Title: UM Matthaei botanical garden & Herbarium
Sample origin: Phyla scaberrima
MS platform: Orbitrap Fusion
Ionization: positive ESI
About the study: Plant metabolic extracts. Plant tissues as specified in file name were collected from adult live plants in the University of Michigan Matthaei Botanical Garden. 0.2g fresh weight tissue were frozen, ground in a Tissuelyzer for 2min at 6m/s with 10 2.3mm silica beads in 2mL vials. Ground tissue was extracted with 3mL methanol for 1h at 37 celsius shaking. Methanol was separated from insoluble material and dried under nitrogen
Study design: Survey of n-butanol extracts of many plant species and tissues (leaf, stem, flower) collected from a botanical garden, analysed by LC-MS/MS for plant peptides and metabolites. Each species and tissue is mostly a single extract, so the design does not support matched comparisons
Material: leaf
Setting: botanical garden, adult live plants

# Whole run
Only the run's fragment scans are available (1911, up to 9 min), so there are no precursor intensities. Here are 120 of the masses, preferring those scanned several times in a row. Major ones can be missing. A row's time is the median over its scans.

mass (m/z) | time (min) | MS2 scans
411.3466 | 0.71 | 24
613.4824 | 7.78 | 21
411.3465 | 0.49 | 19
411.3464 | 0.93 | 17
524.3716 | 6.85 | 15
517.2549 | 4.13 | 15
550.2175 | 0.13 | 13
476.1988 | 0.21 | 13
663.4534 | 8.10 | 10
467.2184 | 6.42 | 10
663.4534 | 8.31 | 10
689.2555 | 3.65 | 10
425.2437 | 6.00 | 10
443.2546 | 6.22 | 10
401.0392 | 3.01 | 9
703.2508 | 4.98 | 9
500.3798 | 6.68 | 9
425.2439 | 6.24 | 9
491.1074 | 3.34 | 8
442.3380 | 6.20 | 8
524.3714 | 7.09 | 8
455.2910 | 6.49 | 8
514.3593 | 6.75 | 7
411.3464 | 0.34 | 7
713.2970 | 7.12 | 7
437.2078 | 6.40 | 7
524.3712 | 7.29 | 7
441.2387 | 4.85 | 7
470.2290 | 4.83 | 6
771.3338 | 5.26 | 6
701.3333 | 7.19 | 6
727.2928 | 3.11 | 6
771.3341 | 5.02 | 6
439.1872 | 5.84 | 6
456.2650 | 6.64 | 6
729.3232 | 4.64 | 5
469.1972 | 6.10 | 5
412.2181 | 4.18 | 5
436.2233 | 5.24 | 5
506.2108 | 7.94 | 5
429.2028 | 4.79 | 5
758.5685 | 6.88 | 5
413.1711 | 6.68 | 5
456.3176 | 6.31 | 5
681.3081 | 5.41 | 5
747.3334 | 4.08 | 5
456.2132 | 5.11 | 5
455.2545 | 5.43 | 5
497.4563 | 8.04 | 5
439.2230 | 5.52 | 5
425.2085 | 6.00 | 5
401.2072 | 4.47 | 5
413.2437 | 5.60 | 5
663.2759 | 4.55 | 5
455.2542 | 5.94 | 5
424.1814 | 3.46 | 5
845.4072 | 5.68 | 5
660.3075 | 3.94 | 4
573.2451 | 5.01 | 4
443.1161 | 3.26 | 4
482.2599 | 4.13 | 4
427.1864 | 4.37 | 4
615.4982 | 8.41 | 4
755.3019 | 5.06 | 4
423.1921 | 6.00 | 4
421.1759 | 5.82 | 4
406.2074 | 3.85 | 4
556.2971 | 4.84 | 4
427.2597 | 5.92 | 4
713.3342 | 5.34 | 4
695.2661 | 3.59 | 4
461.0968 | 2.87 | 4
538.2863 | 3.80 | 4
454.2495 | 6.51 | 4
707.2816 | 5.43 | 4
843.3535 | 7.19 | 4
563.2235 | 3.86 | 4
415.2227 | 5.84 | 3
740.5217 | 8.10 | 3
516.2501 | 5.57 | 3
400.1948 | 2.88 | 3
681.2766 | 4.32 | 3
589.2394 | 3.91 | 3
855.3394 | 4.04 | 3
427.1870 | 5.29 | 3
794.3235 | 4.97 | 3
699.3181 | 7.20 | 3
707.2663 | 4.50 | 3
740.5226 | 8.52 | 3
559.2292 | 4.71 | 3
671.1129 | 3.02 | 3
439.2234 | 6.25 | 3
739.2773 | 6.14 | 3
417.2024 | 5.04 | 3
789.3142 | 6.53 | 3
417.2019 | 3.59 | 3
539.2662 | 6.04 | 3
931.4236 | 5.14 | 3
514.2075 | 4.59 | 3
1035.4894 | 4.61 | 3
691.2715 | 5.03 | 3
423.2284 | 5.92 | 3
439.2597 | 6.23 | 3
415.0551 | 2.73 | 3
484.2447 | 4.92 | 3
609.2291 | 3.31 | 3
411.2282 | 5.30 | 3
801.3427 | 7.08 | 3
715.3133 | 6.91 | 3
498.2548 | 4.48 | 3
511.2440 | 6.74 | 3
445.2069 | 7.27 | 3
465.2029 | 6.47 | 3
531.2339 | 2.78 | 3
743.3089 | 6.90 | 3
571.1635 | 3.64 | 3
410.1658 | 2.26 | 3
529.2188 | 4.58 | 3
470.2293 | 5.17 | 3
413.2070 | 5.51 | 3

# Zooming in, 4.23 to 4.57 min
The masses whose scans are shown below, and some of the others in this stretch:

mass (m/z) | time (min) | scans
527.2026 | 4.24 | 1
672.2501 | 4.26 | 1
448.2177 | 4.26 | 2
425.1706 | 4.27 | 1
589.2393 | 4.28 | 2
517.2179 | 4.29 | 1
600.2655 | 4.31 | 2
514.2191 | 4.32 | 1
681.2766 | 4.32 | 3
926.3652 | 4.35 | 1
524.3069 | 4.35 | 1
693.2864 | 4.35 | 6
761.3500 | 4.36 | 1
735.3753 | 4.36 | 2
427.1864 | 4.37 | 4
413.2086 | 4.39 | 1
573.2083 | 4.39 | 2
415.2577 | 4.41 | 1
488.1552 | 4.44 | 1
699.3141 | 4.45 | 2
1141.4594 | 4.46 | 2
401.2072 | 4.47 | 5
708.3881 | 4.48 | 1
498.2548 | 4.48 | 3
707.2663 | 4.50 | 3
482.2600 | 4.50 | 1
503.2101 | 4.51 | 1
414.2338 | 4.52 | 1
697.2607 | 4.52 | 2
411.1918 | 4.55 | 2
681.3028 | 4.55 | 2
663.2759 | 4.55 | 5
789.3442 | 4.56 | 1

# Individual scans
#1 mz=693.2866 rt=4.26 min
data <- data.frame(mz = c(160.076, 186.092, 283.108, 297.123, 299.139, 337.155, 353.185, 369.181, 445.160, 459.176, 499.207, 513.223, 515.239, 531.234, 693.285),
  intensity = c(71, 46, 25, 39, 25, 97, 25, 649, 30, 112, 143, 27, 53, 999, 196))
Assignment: Ion C33H45N2O14+, likely [M+H]+ of C33H44N2O14; structure open. Likely class: Organooxygen compounds.
Peak formulas, by exact mass:
693.285 precursor
531.234 C27H35N2O9+
515.239 C27H35N2O8+
499.207 C26H31N2O8+
459.176 C23H27N2O8+
369.181 C21H25N2O4+
337.155 C20H21N2O3+
186.092 C12H12NO+
160.076 C10H10NO+

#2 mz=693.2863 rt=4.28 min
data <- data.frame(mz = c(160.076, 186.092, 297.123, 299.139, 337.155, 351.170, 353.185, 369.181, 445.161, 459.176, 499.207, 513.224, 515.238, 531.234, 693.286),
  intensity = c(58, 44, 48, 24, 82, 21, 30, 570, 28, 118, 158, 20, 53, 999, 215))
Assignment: Ion C33H45N2O14+, likely [M+H]+ of C33H44N2O14; structure open.
Peak formulas, by exact mass:
693.286 precursor
531.234 C27H35N2O9+
515.238 C27H35N2O8+
499.207 C26H31N2O8+
459.176 C23H27N2O8+
369.181 C21H25N2O4+
337.155 C20H21N2O3+
297.123 C17H17N2O3+
186.092 C12H12NO+
160.076 C10H10NO+

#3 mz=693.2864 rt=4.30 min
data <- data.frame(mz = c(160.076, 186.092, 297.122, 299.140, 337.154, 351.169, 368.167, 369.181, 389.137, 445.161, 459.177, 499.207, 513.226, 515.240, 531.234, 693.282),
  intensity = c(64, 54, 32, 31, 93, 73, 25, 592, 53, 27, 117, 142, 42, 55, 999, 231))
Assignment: Ion C33H45N2O14+, likely [M+H]+ of C33H44N2O14; structure open.
Peak formulas, by exact mass:
693.282 precursor
531.234 C27H35N2O9+
515.240 C27H35N2O8+
499.207 C26H31N2O8+
459.177 C23H27N2O8+
369.181 C21H25N2O4+
186.092 C12H12NO+
160.076 C10H10NO+

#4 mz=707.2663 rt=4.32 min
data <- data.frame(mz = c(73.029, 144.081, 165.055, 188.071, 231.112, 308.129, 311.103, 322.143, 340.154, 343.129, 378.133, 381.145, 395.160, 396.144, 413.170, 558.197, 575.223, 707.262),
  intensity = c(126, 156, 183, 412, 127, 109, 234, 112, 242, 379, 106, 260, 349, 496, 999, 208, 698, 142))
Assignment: Ion formula probably C33H43N2O15+. Another ion of the same compound would help confirm this.
Peak formulas, by exact mass:
707.262 precursor
575.223 C28H35N2O11+
558.197 C28H32NO11+
413.170 C22H25N2O6+
396.144 C22H22NO6+
395.160 C22H23N2O5+
381.145 C21H21N2O5+
343.129 C18H19N2O5+
340.154 C20H22NO4+
311.103 C17H15N2O4+
308.129 C19H18NO3+
231.112 C13H15N2O2+
188.071 C11H10NO2+
165.055 C9H9O3+
144.081 C10H10N+
73.029 C3H5O2+

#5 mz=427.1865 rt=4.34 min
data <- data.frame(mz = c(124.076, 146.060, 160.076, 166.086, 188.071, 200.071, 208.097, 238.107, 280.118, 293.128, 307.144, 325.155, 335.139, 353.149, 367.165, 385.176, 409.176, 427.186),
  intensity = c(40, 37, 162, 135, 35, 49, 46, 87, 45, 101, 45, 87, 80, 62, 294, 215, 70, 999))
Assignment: The ion is C23H27N2O6+.
Peak formulas, by exact mass:
427.186 precursor
409.176 C23H25N2O5+
385.176 C21H25N2O5+
367.165 C21H23N2O4+
353.149 C20H21N2O4+
335.139 C20H19N2O3+
325.155 C19H21N2O3+
307.144 C19H19N2O2+
293.128 C18H17N2O2+
280.118 C14H18NO5+
238.107 C12H16NO4+
208.097 C11H14NO3+
200.071 C12H10NO2+
188.071 C11H10NO2+
166.086 C9H12NO2+
160.076 C10H10NO+
146.060 C9H8NO+
124.076 C7H10NO+

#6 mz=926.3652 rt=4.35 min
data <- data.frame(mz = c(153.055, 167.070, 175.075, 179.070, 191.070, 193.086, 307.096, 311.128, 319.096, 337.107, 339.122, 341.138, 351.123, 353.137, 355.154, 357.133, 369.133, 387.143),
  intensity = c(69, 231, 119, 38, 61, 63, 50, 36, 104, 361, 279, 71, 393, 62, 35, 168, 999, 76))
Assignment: Ion C43H60NO21+, likely [M+NH4]+ of C43H56O21; structure open.
Peak formulas, by exact mass:
387.143 C21H23O7+
369.133 C21H21O6+
357.133 C20H21O6+
351.123 C21H19O5+
341.138 C20H21O5+
339.122 C20H19O5+
337.107 C20H17O5+
319.096 C20H15O4+
307.096 C19H15O4+
193.086 C11H13O3+
191.070 C11H11O3+
175.075 C11H11O2+
167.070 C9H11O3+
153.055 C8H9O3+

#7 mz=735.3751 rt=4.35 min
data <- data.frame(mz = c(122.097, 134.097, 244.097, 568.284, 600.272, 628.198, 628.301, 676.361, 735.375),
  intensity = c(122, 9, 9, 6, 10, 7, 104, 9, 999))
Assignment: The ion is C43H51N4O7+.
Peak formulas, by exact mass:
735.375 precursor
628.301 C36H42N3O7+
600.272 C34H38N3O7+
244.097 C14H14NO3+
134.097 C9H12N+
122.097 C8H12N+

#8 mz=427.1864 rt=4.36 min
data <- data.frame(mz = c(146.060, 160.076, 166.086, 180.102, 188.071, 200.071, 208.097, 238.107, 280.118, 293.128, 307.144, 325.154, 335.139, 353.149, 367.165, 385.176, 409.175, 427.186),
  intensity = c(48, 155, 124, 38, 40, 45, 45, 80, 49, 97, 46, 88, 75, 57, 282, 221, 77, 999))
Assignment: Ion C23H27N2O6+, likely [M+H]+ of C23H26N2O6; structure open.
Peak formulas, by exact mass:
427.186 precursor
409.175 C23H25N2O5+
385.176 C21H25N2O5+
367.165 C21H23N2O4+
353.149 C20H21N2O4+
335.139 C20H19N2O3+
325.154 C19H21N2O3+
307.144 C19H19N2O2+
293.128 C18H17N2O2+
280.118 C14H18NO5+
238.107 C12H16NO4+
208.097 C11H14NO3+
200.071 C12H10NO2+
188.071 C11H10NO2+
180.102 C10H14NO2+
166.086 C9H12NO2+
160.076 C10H10NO+
146.060 C9H8NO+

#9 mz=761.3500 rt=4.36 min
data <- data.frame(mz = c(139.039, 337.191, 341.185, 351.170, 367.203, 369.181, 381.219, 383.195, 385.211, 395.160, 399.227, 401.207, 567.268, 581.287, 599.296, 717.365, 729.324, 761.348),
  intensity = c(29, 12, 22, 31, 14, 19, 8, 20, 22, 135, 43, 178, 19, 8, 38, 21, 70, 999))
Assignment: Ion formula probably C42H50N4NaO8+. Another ion of the same compound would help confirm this.
Peak formulas, by exact mass:
761.348 precursor
729.324 C41H46N4NaO7+
717.365 C41H50N4NaO6+
599.296 C33H42N3NaO6+•
567.268 C29H40N2NaO8+
401.207 C22H29N2O5+
399.227 C23H31N2O4+
395.160 C22H23N2O5+
385.211 C20H30N2NaO4+
383.195 C20H28N2NaO4+
369.181 C21H25N2O4+
367.203 C25H28NaO+
351.170 C21H23N2O3+
337.191 C21H25N2O2+
139.039 C7H7O3+

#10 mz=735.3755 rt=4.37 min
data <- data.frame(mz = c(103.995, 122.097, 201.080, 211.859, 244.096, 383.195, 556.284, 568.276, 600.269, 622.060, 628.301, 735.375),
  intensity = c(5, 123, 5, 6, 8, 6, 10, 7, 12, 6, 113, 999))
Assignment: The ion is C43H51N4O7+.
Peak formulas, by exact mass:
735.375 precursor
628.301 C36H42N3O7+
600.269 C34H38N3O7+
244.096 C14H14NO3+
122.097 C8H12N+

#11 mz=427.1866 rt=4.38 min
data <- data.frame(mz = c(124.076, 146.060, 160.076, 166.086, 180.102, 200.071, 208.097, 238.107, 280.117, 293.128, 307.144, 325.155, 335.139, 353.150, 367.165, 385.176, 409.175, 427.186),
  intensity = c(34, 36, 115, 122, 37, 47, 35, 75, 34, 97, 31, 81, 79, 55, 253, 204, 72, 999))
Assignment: Ion C23H27N2O6+, likely [M+H]+ of C23H26N2O6; structure open.
Peak formulas, by exact mass:
427.186 precursor
409.175 C23H25N2O5+
385.176 C21H25N2O5+
367.165 C21H23N2O4+
353.150 C20H21N2O4+
335.139 C20H19N2O3+
325.155 C19H21N2O3+
307.144 C19H19N2O2+
293.128 C18H17N2O2+
280.117 C14H18NO5+
238.107 C12H16NO4+
208.097 C11H14NO3+
200.071 C12H10NO2+
180.102 C10H14NO2+
166.086 C9H12NO2+
160.076 C10H10NO+
146.060 C9H8NO+
124.076 C7H10NO+

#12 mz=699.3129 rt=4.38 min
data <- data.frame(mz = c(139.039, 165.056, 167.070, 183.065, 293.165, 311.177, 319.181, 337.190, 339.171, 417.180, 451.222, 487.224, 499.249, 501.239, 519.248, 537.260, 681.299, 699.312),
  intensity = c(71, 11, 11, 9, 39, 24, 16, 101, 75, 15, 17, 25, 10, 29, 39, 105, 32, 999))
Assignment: Neutral losses: C6H10O5 to 537.260. Fragments with one fitting formula: 139.039 C7H7O3+. No formula scored well. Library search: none.

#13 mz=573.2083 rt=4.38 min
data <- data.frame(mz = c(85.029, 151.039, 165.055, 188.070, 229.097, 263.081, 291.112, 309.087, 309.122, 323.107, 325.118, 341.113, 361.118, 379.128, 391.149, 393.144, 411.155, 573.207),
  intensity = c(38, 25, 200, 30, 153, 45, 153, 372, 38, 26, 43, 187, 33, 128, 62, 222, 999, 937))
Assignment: Tentatively C=CC1C(OC2OC(CO)C(O)C(O)C2O)OC=C(C(=O)OC)C1CC1=NC(C(=O)O)Cc2c1[nH]c1ccccc21 or a related isomer (C28H32N2O11, [M+H]+).
Peak formulas, by exact mass:
573.207 precursor
411.155 C22H23N2O6+
393.144 C22H21N2O5+
391.149 C19H23N2O7+
379.128 C21H19N2O5+
341.113 C18H17N2O5+
325.118 C18H17N2O4+
309.087 C17H13N2O4+
291.112 C18H15N2O2+
263.081 C16H11N2O2+
229.097 C13H13N2O2+
165.055 C9H9O3+

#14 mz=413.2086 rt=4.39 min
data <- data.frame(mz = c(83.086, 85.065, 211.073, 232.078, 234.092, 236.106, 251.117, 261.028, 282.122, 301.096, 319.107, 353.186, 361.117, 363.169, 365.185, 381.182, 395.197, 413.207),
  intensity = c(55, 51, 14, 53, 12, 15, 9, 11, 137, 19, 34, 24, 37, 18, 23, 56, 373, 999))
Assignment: Ion C23H29N2O5+, likely [M+H]+ of C23H28N2O5; structure open.
Peak formulas, by exact mass:
413.207 precursor
395.197 C23H27N2O4+
381.182 C22H25N2O4+
365.185 C22H25N2O3+
353.186 C21H25N2O3+
236.106 C16H14NO+
85.065 C5H9O+
83.086 C6H11+

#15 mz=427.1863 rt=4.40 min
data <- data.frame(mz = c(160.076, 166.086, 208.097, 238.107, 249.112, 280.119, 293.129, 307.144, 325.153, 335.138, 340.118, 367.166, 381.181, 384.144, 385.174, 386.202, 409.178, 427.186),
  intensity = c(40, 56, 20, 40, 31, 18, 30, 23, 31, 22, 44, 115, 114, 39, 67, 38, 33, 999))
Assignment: Ion C23H27N2O6+, likely [M+H]+ of C23H26N2O6; structure open.
Peak formulas, by exact mass:
427.186 precursor
384.144 C21H22NO6+
381.181 C22H25N2O4+
367.166 C21H23N2O4+
340.118 C19H18NO5+
335.138 C20H19N2O3+
325.153 C16H23NO6+•
307.144 C19H19N2O2+
293.129 C18H17N2O2+
249.112 C14H17O4+
238.107 C12H16NO4+
208.097 C11H14NO3+
166.086 C9H12NO2+
160.076 C10H10NO+

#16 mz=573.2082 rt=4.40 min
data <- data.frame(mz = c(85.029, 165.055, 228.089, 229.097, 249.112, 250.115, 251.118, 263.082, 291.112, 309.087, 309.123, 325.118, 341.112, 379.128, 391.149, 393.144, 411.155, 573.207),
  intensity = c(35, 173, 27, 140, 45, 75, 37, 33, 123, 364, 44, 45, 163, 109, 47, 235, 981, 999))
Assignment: Tentatively C=CC1C(OC2OC(CO)C(O)C(O)C2O)OC=C(C(=O)OC)C1CC1=NC(C(=O)O)Cc2c1[nH]c1ccccc21 or a related isomer (C28H32N2O11, [M+H]+).
Peak formulas, by exact mass:
573.207 precursor
411.155 C22H23N2O6+
393.144 C22H21N2O5+
391.149 C19H23N2O7+
379.128 C18H21NO8+•
325.118 C18H17N2O4+
309.123 C18H17N2O3+
309.087 C17H13N2O4+
291.112 C18H15N2O2+
249.112 C14H17O4+
229.097 C13H13N2O2+
165.055 C9H9O3+

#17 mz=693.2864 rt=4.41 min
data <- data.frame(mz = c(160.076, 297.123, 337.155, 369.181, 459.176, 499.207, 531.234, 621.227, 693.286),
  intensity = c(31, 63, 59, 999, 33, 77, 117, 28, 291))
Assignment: Ion C33H45N2O14+, likely [M+H]+ of C33H44N2O14; structure open. Likely class: Organooxygen compounds.
Peak formulas, by exact mass:
693.286 precursor
531.234 C27H35N2O9+
499.207 C26H31N2O8+
369.181 C21H25N2O4+
337.155 C20H21N2O3+
297.123 C17H17N2O3+

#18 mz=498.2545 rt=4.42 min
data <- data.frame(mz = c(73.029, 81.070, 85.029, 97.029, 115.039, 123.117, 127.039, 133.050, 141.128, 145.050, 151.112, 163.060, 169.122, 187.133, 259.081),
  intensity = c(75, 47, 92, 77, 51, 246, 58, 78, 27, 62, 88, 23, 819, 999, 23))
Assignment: Ion C21H40NO12+, likely [M+NH4]+ of C21H36O12; structure open.
Peak formulas, by exact mass:
187.133 C10H19O3+
169.122 C10H17O2+
151.112 C10H15O+
145.050 C6H9O4+
133.050 C5H9O4+
127.039 C6H7O3+
123.117 C9H15+
115.039 C5H7O3+
97.029 C5H5O2+
85.029 C4H5O2+
81.070 C6H9+
73.029 C3H5O2+

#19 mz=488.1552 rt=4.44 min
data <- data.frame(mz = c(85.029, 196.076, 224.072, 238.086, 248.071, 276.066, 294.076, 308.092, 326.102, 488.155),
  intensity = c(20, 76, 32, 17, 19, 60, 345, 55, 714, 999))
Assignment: Ion C24H26NO10+, likely [M+H]+ of C24H25NO10; structure open.
Peak formulas, by exact mass:
488.155 precursor
326.102 C18H16NO5+
308.092 C18H14NO4+
294.076 C17H12NO4+
276.066 C17H10NO3+
224.072 C14H10NO2+
196.076 C13H10NO+

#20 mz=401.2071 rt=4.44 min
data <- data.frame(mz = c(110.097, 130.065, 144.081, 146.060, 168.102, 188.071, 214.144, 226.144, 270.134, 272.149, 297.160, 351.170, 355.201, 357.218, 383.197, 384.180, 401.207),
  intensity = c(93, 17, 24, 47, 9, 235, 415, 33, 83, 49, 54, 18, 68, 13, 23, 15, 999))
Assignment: [M+H]+ of C22H28N2O5; best candidate, uncertain: CCC1CN2C(C(=O)O)Cc3c([nH]c4ccccc34)C2CC1C(CO)C(=O)OC. Likely class: Corynanthean-type alkaloids.
Ranked candidates for C22H28N2O5 [M+H]+:
0.54 CCC1CN2C(C(=O)O)Cc3c([nH]c4ccccc34)C2CC1C(CO)C(=O)OC
0.46 something else
Peak formulas, by exact mass:
401.207 precursor
383.197 C22H27N2O4+
355.201 C21H27N2O3+
351.170 C21H23N2O3+
297.160 C18H21N2O2+
272.149 C13H22NO5+
270.134 C13H20NO5+
226.144 C12H20NO3+
214.144 C11H20NO3+
188.071 C11H10NO2+
146.060 C9H8NO+
144.081 C10H10N+
130.065 C9H8N+
110.097 C7H12N+

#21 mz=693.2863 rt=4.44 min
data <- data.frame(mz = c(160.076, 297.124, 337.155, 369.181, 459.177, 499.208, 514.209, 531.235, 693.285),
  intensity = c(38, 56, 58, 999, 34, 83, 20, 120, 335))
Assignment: Ion C33H45N2O14+, likely [M+H]+ of C33H44N2O14; structure open.
Peak formulas, by exact mass:
693.285 precursor
531.235 C27H35N2O9+
499.208 C26H31N2O8+
369.181 C21H25N2O4+
337.155 C20H21N2O3+
297.124 C17H17N2O3+

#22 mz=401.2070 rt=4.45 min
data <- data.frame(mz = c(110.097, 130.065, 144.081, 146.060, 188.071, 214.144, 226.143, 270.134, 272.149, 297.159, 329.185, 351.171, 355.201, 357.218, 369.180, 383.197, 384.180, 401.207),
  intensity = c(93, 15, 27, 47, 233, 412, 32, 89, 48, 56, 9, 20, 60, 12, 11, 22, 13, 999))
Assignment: [M+H]+ of C22H28N2O5; best candidate, uncertain: CCC1CN2C(C(=O)O)Cc3c([nH]c4ccccc34)C2CC1C(CO)C(=O)OC. Likely class: Corynanthean-type alkaloids.
Ranked candidates for C22H28N2O5 [M+H]+:
0.54 CCC1CN2C(C(=O)O)Cc3c([nH]c4ccccc34)C2CC1C(CO)C(=O)OC
0.46 something else
Peak formulas, by exact mass:
401.207 precursor
383.197 C22H27N2O4+
355.201 C21H27N2O3+
351.171 C21H23N2O3+
297.159 C18H21N2O2+
272.149 C13H22NO5+
270.134 C13H20NO5+
226.143 C12H20NO3+
214.144 C11H20NO3+
188.071 C11H10NO2+
146.060 C9H8NO+
144.081 C10H10N+
110.097 C7H12N+

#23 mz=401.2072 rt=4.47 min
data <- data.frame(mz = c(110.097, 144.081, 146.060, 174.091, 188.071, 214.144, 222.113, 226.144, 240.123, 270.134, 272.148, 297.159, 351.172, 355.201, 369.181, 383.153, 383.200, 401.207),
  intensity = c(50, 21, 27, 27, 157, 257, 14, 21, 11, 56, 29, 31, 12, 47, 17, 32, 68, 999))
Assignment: [M+H]+ of C22H28N2O5; best candidate, uncertain: CCC1CN2C(C(=O)O)Cc3c([nH]c4ccccc34)C2CC1C(CO)C(=O)OC. Likely class: Corynanthean-type alkaloids.
Ranked candidates for C22H28N2O5 [M+H]+:
0.54 CCC1CN2C(C(=O)O)Cc3c([nH]c4ccccc34)C2CC1C(CO)C(=O)OC
0.46 something else
Peak formulas, by exact mass:
401.207 precursor
369.181 C21H25N2O4+
355.201 C21H27N2O3+
297.159 C18H21N2O2+
270.134 C13H20NO5+
240.123 C12H18NO4+
226.144 C12H20NO3+
222.113 C12H16NO3+
214.144 C11H20NO3+
188.071 C11H10NO2+
174.091 C11H12NO+
146.060 C9H8NO+
144.081 C10H10N+
110.097 C7H12N+

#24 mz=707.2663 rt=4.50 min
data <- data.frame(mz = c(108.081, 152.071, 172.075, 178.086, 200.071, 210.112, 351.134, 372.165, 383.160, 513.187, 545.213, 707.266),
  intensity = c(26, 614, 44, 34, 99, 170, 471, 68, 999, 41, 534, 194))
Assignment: Ion formula probably C33H43N2O15+. Another ion of the same compound would help confirm this.
Peak formulas, by exact mass:
707.266 precursor
545.213 C27H33N2O10+
513.187 C26H29N2O9+
383.160 C21H23N2O5+
372.165 C17H26NO8+
351.134 C20H19N2O4+
210.112 C11H16NO3+
200.071 C12H10NO2+
172.075 C11H10NO+
152.071 C8H10NO2+

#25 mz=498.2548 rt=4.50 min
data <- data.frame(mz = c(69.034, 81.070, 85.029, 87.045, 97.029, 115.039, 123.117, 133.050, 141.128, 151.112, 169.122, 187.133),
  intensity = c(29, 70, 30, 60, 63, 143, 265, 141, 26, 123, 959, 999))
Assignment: Ion C21H40NO12+, likely [M+NH4]+ of C21H36O12; structure open.
Peak formulas, by exact mass:
187.133 C10H19O3+
169.122 C10H17O2+
151.112 C10H15O+
133.050 C5H9O4+
123.117 C9H15+
115.039 C5H7O3+
97.029 C5H5O2+
87.045 C4H7O2+
81.070 C6H9+

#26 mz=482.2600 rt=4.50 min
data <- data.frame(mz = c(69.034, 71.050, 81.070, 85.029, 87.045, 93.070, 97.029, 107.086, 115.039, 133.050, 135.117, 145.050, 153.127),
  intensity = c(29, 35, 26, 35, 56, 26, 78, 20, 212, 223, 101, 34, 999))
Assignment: Level 3: related to the [M+NH4]+ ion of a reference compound, CC(O)C=CC1C(C)CC(OC2OC(COC3OCC(O)(CO)C3O)C(O)C(O)C2O)CC1(C)C, with -C3H6 (-42.0470 Da). That gives C21H36O11 ([M+NH4]+). The link is tentative.
Peak formulas, by exact mass:
153.127 C10H17O+
145.050 C6H9O4+
135.117 C10H15+
133.050 C5H9O4+
115.039 C5H7O3+
107.086 C8H11+
97.029 C5H5O2+
93.070 C7H9+
87.045 C4H7O2+
85.029 C4H5O2+
81.070 C6H9+
69.034 C4H5O+

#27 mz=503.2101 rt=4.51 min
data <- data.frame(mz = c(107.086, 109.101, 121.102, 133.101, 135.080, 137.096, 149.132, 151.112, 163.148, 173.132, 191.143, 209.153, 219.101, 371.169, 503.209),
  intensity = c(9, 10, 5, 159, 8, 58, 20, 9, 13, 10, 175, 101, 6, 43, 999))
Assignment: Appears at about the same time as scan 18, and the two masses fit one molecule, C21H36O12, as [M+NH4]+ there and [M+Na]+ here. That would make the ion C21H36NaO12+.
Peak formulas, by exact mass:
503.209 precursor
371.169 C16H28NaO8+
209.153 C13H21O2+
191.143 C13H19O+
173.132 C13H17+
163.148 C12H19+
151.112 C10H15O+
149.132 C11H17+
137.096 C9H13O+
135.080 C9H11O+
133.101 C10H13+
109.101 C8H13+
107.086 C8H11+

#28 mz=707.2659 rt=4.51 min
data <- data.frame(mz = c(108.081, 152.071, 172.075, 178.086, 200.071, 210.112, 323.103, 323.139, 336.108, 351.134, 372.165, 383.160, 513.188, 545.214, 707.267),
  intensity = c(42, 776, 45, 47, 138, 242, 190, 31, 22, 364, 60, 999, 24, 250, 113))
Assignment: Ion formula probably C33H43N2O15+. Another ion of the same compound would help confirm this.
Peak formulas, by exact mass:
707.267 precursor
545.214 C27H33N2O10+
383.160 C21H23N2O5+
372.165 C17H26NO8+
351.134 C20H19N2O4+
323.103 C18H15N2O4+
210.112 C11H16NO3+
200.071 C12H10NO2+
178.086 C10H12NO2+
172.075 C11H10NO+
152.071 C8H10NO2+
108.081 C7H10N+

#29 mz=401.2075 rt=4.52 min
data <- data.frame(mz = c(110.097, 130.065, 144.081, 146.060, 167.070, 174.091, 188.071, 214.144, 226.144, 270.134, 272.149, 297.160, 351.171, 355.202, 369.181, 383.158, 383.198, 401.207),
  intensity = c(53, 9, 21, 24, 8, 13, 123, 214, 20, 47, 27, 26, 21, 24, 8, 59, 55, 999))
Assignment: [M+H]+ of C22H28N2O5; best candidate, uncertain: CCC1CN2C(C(=O)O)Cc3c([nH]c4ccccc34)C2CC1C(CO)C(=O)OC.
Ranked candidates for C22H28N2O5 [M+H]+:
0.54 CCC1CN2C(C(=O)O)Cc3c([nH]c4ccccc34)C2CC1C(CO)C(=O)OC
0.46 something else
Peak formulas, by exact mass:
401.207 precursor
355.202 C21H27N2O3+
351.171 C21H23N2O3+
297.160 C18H21N2O2+
272.149 C13H22NO5+
270.134 C13H20NO5+
226.144 C12H20NO3+
214.144 C11H20NO3+
188.071 C11H10NO2+
174.091 C11H12NO+
146.060 C9H8NO+
144.081 C10H10N+
130.065 C9H8N+
110.097 C7H12N+

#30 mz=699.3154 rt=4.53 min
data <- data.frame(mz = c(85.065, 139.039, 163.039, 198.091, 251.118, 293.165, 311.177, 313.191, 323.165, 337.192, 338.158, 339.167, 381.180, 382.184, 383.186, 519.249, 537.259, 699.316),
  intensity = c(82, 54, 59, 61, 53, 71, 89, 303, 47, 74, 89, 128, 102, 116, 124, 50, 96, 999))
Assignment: Fragments with one fitting formula: 139.039 C7H7O3+, 85.065 C5H9O+. No formula scored well. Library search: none.

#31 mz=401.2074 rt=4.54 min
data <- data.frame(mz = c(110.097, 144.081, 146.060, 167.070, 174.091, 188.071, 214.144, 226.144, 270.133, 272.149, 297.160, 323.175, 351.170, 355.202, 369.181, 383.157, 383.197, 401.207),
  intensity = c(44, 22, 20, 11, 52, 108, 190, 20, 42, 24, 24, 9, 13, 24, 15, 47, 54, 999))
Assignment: [M+H]+ of C22H28N2O5; best candidate, uncertain: CCC1CN2C(C(=O)O)Cc3c([nH]c4ccccc34)C2CC1C(CO)C(=O)OC.
Ranked candidates for C22H28N2O5 [M+H]+:
0.54 CCC1CN2C(C(=O)O)Cc3c([nH]c4ccccc34)C2CC1C(CO)C(=O)OC
0.46 something else
Peak formulas, by exact mass:
401.207 precursor
383.197 C22H27N2O4+
369.181 C21H25N2O4+
355.202 C21H27N2O3+
351.170 C21H23N2O3+
323.175 C20H23N2O2+
297.160 C18H21N2O2+
272.149 C13H22NO5+
270.133 C13H20NO5+
226.144 C12H20NO3+
214.144 C11H20NO3+
188.071 C11H10NO2+
174.091 C11H12NO+
167.070 C9H11O3+
146.060 C9H8NO+
144.081 C10H10N+
110.097 C7H12N+

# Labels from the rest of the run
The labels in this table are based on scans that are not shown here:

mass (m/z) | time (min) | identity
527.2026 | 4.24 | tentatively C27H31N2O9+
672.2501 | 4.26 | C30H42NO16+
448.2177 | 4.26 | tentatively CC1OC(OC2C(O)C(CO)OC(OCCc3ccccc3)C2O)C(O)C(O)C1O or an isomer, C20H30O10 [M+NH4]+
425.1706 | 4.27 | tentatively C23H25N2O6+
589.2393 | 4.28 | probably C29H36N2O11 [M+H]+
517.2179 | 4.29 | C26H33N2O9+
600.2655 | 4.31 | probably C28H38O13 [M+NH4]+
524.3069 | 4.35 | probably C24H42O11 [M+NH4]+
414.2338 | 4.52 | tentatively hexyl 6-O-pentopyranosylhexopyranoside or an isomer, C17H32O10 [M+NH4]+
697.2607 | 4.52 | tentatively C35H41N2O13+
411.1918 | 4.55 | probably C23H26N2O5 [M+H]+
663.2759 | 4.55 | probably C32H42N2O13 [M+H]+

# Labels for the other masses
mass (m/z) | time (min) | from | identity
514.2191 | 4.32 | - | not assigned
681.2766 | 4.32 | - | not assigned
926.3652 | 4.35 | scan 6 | probably C43H56O21 [M+NH4]+
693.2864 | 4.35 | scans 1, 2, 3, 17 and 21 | probably C33H44N2O14 [M+H]+
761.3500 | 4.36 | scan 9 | tentatively C42H50N4NaO8+
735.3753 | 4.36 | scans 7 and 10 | C43H51N4O7+
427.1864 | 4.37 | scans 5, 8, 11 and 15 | probably C23H26N2O6 [M+H]+
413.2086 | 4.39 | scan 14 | probably C23H28N2O5 [M+H]+
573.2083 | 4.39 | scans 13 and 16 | tentatively C=CC1C(OC2OC(CO)C(O)C(O)C2O)OC=C(C(=O)OC)C1CC1=NC(C(=O)O)Cc2c1[nH]c1ccccc21 or an isomer, C28H32N2O11 [M+H]+
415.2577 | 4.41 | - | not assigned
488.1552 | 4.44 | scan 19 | probably C24H25NO10 [M+H]+
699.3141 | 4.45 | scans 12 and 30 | not assigned
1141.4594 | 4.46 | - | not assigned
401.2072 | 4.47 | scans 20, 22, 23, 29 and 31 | tentatively CCC1CN2C(C(=O)O)Cc3c([nH]c4ccccc34)C2CC1C(CO)C(=O)OC, C22H28N2O5 [M+H]+
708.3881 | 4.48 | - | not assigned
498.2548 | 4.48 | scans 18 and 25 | probably C21H36O12 [M+NH4]+
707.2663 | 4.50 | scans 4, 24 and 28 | tentatively C33H43N2O15+
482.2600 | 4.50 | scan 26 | probably C21H36O11 [M+NH4]+
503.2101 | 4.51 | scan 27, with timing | probably [M+Na]+ of the molecule that gives 498.2548 (C21H36O12)
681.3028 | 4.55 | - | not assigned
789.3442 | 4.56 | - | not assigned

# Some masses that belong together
- At 4.48 min, 2 masses probably come from one molecule, C21H36O12: 498.2548 [M+NH4]+ and 503.2101 [M+Na]+.